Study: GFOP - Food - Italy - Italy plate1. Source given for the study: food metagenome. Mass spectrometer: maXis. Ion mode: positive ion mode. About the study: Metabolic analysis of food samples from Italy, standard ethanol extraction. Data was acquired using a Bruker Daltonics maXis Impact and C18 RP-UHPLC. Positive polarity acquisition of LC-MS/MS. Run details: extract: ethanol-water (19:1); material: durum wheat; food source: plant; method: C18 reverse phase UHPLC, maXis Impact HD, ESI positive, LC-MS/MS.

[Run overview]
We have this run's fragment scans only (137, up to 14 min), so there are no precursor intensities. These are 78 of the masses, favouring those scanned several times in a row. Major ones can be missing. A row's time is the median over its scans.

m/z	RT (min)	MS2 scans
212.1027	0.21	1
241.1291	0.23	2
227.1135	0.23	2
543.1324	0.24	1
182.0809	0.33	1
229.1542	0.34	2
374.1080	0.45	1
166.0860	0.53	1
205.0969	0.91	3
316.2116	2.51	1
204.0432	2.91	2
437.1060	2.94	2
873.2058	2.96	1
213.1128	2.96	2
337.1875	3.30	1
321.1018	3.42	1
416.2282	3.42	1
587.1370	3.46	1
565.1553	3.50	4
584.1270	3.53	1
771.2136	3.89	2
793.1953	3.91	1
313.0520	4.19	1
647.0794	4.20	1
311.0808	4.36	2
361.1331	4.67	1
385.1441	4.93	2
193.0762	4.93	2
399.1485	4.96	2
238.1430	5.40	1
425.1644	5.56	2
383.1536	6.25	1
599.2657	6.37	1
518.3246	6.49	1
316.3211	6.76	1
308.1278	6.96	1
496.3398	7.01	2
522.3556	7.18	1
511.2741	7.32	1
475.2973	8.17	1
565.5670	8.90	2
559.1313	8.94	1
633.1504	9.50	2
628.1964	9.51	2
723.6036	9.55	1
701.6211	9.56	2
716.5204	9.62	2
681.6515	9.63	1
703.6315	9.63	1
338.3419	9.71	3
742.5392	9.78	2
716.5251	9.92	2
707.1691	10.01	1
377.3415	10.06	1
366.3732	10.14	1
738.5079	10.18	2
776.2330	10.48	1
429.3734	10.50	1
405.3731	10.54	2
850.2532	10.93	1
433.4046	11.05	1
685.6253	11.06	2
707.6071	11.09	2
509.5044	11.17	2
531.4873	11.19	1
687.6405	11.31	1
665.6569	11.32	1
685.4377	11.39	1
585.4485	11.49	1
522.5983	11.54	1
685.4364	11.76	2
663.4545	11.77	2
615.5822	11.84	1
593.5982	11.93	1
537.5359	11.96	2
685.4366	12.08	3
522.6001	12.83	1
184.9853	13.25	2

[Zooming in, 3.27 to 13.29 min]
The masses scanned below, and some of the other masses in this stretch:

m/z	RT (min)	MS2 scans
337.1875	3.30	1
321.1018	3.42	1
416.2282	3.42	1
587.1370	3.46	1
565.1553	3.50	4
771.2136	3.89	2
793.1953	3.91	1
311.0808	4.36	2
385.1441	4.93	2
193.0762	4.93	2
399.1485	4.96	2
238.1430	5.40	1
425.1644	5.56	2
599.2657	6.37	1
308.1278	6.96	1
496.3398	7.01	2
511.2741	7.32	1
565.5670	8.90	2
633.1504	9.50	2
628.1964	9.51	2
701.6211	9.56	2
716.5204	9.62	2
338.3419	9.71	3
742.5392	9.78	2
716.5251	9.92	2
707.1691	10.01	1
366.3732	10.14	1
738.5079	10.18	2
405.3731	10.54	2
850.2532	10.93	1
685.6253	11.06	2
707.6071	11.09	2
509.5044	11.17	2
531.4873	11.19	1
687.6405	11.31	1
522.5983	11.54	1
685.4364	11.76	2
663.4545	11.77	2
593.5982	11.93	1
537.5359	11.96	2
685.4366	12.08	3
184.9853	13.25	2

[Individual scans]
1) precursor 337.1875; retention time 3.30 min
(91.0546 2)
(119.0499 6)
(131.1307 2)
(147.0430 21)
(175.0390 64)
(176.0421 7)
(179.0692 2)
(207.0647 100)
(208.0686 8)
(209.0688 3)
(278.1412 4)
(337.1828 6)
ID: [M+H]+ of C16H24N4O4; best candidate, uncertain: Sinapoylagmatine, COc1cc(C=CC(=O)NCCCCN=C(N)N)cc(OC)c1O. Class: Cinnamic acids and derivatives.
Fragment ions: 337.1828 = C16H25N4O4+ (precursor) | 207.0647 = C11H11O4+ | 175.0390 = C10H7O3+ | 147.0430 = C9H7O2+ | 119.0499 = C8H7O+
Candidates for C16H24N4O4 [M+H]+, with the chance of each: Sinapoylagmatine, COc1cc(C=CC(=O)NCCCCN=C(N)N)cc(OC)c1O, p=0.66 | none of these, p=0.34

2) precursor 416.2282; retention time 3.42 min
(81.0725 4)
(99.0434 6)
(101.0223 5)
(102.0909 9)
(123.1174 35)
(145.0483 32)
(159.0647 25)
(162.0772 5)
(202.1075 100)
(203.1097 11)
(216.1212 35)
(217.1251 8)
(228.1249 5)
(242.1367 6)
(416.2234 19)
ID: Ion C20H34NO8+, likely [M+H]+ of C20H33NO8; structure open. This scan alone may not settle the call.
Fragment ions: 416.2234 = C20H34NO8+ (precursor) | 202.1075 = C9H16NO4+ | 159.0647 = C7H11O4+ | 123.1174 = C9H15+ | 102.0909 = C5H12NO+ | 101.0223 = C4H5O3+ | 99.0434 = C5H7O2+

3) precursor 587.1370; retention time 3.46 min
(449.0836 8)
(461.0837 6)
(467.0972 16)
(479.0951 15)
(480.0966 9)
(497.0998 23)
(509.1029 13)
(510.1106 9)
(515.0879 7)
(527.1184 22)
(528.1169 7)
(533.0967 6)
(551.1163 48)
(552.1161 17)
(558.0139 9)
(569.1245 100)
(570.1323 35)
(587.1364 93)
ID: [M+Na]+ of C26H28O14. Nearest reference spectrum Schaftoside, O=c1cc(-c2ccc(O)cc2)oc2c(C3OCC(O)C(O)C3O)c(O)c(C3OC(CO)C(O)C(O)C3O)c(O)c12; the fit is partial, so an isomer is as likely. The isomer Isoschaftoside (O=c1cc(-c2ccc(O)cc2)oc2c(C3OC(CO)C(O)C(O)C3O)c(O)c(C3OCC(O)C(O)C3O)c(O)c12) fits about as well. Compound class: Phenylpropanoids and polyketides / Flavonoids.
Fragment ions: 587.1364 = C26H28NaO14+ (precursor) | 570.1323 = C26H27NaO13+• | 569.1245 = C26H26NaO13+ loss of H2O | 527.1184 = C26H23O12+ | 509.1029 = C24H22NaO11+ loss of C2H6O3 | 467.0972 = C24H19O10+ | 449.0836 = C22H18NaO9+

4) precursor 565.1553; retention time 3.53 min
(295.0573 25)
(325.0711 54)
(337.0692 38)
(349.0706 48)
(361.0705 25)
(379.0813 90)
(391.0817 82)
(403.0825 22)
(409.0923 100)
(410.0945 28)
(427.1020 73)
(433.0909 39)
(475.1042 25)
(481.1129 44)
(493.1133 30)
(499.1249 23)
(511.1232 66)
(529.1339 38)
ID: Elutes with scan 3, and the two masses fit one molecule, C26H28O14, as [M+Na]+ there and [M+H]+ here. That would make the ion C26H29O14+.

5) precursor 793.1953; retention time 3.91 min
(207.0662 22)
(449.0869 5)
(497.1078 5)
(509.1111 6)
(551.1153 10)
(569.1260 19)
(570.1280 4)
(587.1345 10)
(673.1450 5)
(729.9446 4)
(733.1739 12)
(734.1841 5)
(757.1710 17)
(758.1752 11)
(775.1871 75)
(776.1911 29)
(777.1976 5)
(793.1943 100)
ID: Composition C37H38NaO18+; not identified further.

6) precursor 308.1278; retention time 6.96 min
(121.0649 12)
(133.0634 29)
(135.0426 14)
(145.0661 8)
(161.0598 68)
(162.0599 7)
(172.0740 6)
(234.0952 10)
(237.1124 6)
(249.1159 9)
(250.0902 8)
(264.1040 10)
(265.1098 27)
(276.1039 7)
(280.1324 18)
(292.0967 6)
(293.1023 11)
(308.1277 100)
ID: Best ion formula, uncertain: C19H18NO3+.
Fragment ions: 308.1277 = C19H18NO3+ (precursor) | 292.0967 = C18H14NO3+ loss of CH4 | 280.1324 = C18H18NO2+ loss of CO | 265.1098 = C17H15NO2+• | 161.0598 = C10H9O2+ | 121.0649 = C8H9O+

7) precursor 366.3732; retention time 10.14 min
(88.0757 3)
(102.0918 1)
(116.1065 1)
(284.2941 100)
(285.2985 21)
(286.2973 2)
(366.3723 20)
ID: Likely N-cyclohexyloctadecanamide, CCCCCCCCCCCCCCCCCC(=O)NC1CCCCC1 or a close isomer (C24H47NO, [M+H]+). Class: Fatty Acyls.
Fragment ions: 366.3723 = C24H48NO+ (precursor) | 284.2941 = C18H38NO+ loss of C6H10

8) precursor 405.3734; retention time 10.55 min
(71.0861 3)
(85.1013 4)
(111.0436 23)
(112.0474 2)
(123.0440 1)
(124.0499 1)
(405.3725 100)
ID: Likely 5-henicosylbenzene-1,3-diol, CCCCCCCCCCCCCCCCCCCCCc1cc(O)cc(O)c1 or a close isomer (C27H48O2, [M+H]+). Class: Phenols.
Fragment ions: 405.3725 = C27H49O2+ (precursor) | 123.0440 = C7H7O2+ | 111.0436 = C6H7O2+ | 85.1013 = C6H13+ | 71.0861 = C5H11+

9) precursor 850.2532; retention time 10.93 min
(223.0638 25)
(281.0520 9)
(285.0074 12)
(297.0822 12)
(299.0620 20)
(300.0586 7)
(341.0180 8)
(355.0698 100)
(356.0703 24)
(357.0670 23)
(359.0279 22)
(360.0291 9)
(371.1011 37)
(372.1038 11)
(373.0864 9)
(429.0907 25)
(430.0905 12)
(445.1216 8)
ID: Reads as siloxane background ion.

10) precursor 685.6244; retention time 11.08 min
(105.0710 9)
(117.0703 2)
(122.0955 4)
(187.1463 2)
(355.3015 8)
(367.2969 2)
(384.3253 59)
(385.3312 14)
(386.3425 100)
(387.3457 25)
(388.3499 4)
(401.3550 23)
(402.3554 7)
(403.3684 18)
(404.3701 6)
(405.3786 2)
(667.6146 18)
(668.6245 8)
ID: Best ion formula, uncertain: C44H81N2O3+.
Fragment ions: 667.6146 = C44H79N2O2+ loss of H2O | 403.3684 = C26H47N2O+ | 386.3425 = C26H44NO+ | 384.3253 = C26H42NO+ | 122.0955 = C8H12N+
Candidates for C44H80N2O3 [M+H]+, with the chance of each: CCCCCCCCCCCCCCCCCC(=O)NCc1cccc(CNC(=O)CCCCCCCCCCC(O)CCCCCC)c1, p=0.26 | none of these, p=0.74

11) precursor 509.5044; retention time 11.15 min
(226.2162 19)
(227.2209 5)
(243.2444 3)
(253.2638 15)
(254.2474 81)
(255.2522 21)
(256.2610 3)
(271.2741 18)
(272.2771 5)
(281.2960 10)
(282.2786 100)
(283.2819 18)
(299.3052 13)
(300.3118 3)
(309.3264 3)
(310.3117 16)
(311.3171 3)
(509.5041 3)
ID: [M+H]+ of C32H64N2O2; a weak lead is N-[2-(tetradecanoylamino)ethyl]hexadecanamide, CCCCCCCCCCCCCCCC(=O)NCCNC(=O)CCCCCCCCCCCCC or something close to it. Class: Fatty Acyls.
Fragment ions: 509.5041 = C32H65N2O2+ (precursor) | 299.3052 = C18H39N2O+ | 282.2786 = C18H36NO+ | 281.2960 = C18H37N2+ | 271.2741 = C16H35N2O+ | 254.2474 = C16H32NO+ | 253.2638 = C16H33N2+ | 226.2162 = C14H28NO+

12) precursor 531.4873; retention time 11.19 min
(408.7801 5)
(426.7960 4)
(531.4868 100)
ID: Elutes with scan 11, and the two masses fit one molecule, C32H64N2O2, as [M+H]+ there and [M+Na]+ here. The ion is then C32H64N2NaO2+.

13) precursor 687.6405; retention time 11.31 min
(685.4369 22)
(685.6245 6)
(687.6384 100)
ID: Composition C42H84N2NaO3+; not identified further. This ion alone may not settle the call.

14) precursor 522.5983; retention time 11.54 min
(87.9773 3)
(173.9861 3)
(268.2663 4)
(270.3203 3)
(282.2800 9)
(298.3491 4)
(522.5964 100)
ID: Best ion formula, uncertain: C36H76N+. This scan alone may not settle the call.

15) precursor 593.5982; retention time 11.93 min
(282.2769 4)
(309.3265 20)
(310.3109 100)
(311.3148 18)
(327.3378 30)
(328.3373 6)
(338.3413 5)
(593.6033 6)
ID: Likely CCCCCCCCCCCCCCCCCC(=O)NCCNC(=O)CCCCCCCCCCCCCCCCC or a close isomer (C38H76N2O2, [M+H]+).
Fragment ions: 593.6033 = C38H77N2O2+ (precursor) | 338.3413 = C22H44NO+ | 327.3378 = C20H43N2O+ | 310.3109 = C20H40NO+ | 309.3265 = C20H41N2+

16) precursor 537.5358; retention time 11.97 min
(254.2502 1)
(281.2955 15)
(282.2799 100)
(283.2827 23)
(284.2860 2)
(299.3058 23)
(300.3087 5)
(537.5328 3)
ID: [M+H]+ of C34H68N2O2; a weak lead is N-[2-(hexadecanoylamino)ethyl]hexadecanamide, CCCCCCCCCCCCCCCC(=O)NCCNC(=O)CCCCCCCCCCCCCCC or something close to it. Class: Fatty Acyls.
Fragment ions: 537.5328 = C34H69N2O2+ (precursor) | 299.3058 = C18H39N2O+ | 282.2799 = C18H36NO+ | 281.2955 = C18H37N2+

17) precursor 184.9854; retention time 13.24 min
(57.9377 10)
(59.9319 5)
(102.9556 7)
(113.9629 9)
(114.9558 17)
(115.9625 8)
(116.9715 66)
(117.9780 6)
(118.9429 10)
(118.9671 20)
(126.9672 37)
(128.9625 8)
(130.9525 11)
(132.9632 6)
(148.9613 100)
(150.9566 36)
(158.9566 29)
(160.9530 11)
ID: Reads as inorganic or metal-containing ion.

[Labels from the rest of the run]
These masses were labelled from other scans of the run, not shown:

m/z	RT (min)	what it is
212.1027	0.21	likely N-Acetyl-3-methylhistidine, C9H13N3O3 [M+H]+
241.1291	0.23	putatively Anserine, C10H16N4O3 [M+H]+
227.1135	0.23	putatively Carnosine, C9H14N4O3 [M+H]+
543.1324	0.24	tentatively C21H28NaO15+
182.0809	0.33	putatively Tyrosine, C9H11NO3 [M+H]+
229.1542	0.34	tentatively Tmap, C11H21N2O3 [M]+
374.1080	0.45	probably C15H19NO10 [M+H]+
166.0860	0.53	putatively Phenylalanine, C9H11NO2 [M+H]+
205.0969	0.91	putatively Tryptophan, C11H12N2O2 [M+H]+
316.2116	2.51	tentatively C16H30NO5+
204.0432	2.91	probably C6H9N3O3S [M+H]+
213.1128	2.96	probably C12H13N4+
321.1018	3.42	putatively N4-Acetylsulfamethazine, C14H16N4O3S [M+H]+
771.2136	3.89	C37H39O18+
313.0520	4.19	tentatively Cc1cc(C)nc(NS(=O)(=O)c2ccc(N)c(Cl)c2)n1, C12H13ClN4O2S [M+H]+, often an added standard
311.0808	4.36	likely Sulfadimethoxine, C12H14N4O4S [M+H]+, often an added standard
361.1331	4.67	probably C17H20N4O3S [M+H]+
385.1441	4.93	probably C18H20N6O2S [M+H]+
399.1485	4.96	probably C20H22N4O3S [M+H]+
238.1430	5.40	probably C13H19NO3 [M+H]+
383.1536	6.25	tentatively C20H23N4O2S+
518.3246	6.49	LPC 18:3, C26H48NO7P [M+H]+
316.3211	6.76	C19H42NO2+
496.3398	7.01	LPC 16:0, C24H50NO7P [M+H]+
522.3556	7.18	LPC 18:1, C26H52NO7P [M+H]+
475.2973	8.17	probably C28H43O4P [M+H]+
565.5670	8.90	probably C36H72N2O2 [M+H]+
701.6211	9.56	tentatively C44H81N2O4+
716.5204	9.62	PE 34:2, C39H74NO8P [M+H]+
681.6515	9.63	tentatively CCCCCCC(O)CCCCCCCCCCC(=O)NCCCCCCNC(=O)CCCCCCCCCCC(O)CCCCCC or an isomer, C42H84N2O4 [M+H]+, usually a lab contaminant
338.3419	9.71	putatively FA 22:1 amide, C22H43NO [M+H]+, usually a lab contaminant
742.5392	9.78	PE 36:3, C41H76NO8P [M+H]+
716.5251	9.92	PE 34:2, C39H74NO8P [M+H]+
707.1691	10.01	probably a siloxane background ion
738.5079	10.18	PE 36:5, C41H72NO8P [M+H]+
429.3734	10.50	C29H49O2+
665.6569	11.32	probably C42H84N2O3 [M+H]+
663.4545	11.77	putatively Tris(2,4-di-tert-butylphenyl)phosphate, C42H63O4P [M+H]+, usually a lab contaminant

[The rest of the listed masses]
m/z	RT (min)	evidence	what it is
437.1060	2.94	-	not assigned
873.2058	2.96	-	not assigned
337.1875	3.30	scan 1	tentatively Sinapoylagmatine, C16H24N4O4 [M+H]+
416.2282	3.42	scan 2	probably C20H33NO8 [M+H]+
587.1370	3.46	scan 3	tentatively Schaftoside or an isomer, C26H28O14 [M+Na]+
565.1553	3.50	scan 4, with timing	probably [M+H]+ of the molecule that gives 587.1370 (tentatively Schaftoside or an isomer)
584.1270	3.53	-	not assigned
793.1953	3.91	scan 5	probably C37H38NaO18+
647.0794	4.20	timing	probably [2M+Na]+ of the molecule that gives 313.0520 (tentatively Cc1cc(C)nc(NS(=O)(=O)c2ccc(N)c(Cl)c2)n1), often an added standard
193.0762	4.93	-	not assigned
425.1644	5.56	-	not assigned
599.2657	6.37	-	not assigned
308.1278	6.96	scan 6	tentatively C19H18NO3+
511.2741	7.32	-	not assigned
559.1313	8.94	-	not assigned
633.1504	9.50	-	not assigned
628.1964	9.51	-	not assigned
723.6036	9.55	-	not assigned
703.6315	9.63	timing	probably [M+Na]+ of the molecule that gives 681.6515 (C42H84N2O4), usually a lab contaminant
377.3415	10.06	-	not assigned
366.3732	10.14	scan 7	likely N-cyclohexyloctadecanamide or an isomer, C24H47NO [M+H]+, usually a lab contaminant
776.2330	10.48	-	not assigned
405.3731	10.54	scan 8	likely 5-henicosylbenzene-1,3-diol or an isomer, C27H48O2 [M+H]+
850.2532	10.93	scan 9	probably a siloxane background ion
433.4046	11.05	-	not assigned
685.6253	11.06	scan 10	tentatively C44H81N2O3+
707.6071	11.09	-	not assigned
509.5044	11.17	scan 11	tentatively N-[2-(tetradecanoylamino)ethyl]hexadecanamide or an isomer, C32H64N2O2 [M+H]+, usually a lab contaminant
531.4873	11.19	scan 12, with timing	probably [M+Na]+ of the molecule that gives 509.5044 (C32H64N2O2), usually a lab contaminant
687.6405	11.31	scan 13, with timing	probably [M+Na]+ of the molecule that gives 665.6569 (C42H84N2O3)
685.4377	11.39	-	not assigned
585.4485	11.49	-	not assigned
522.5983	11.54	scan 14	tentatively C36H76N+
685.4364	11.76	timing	probably [M+Na]+ of the molecule that gives 663.4545 (putatively Tris(2,4-di-tert-butylphenyl)phosphate), usually a lab contaminant
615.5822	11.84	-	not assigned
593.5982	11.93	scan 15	likely CCCCCCCCCCCCCCCCCC(=O)NCCNC(=O)CCCCCCCCCCCCCCCCC or an isomer, C38H76N2O2 [M+H]+, usually a lab contaminant
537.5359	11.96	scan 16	tentatively N-[2-(hexadecanoylamino)ethyl]hexadecanamide or an isomer, C34H68N2O2 [M+H]+, usually a lab contaminant
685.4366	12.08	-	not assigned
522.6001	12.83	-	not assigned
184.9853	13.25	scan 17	probably an inorganic or metal-containing ion

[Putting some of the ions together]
- At 3.46 min, 2 masses probably come from one molecule, tentatively Schaftoside or an isomer (C26H28O14): 587.1370 [M+Na]+ and 565.1553 [M+H]+.
- At 4.19 min, 2 masses probably come from one molecule, tentatively Cc1cc(C)nc(NS(=O)(=O)c2ccc(N)c(Cl)c2)n1 (C12H13ClN4O2S), often an added standard: 313.0520 [M+H]+ and 647.0794 [2M+Na]+.
- At 9.63 min, 2 masses probably come from one molecule, tentatively CCCCCCC(O)CCCCCCCCCCC(=O)NCCCCCCNC(=O)CCCCCCCCCCC(O)CCCCCC or an isomer (C42H84N2O4), usually a lab contaminant: 681.6515 [M+H]+ and 703.6315 [M+Na]+.
- At 11.17 min, 2 masses probably come from one molecule, tentatively N-[2-(tetradecanoylamino)ethyl]hexadecanamide or an isomer (C32H64N2O2), usually a lab contaminant: 509.5044 [M+H]+ and 531.4873 [M+Na]+.
- At 11.32 min, 2 masses probably come from one molecule, C42H84N2O3: 665.6569 [M+H]+ and 687.6405 [M+Na]+.
- At 11.77 min, 2 masses probably come from one molecule, putatively Tris(2,4-di-tert-butylphenyl)phosphate (C42H63O4P), usually a lab contaminant: 663.4545 [M+H]+ and 685.4364 [M+Na]+.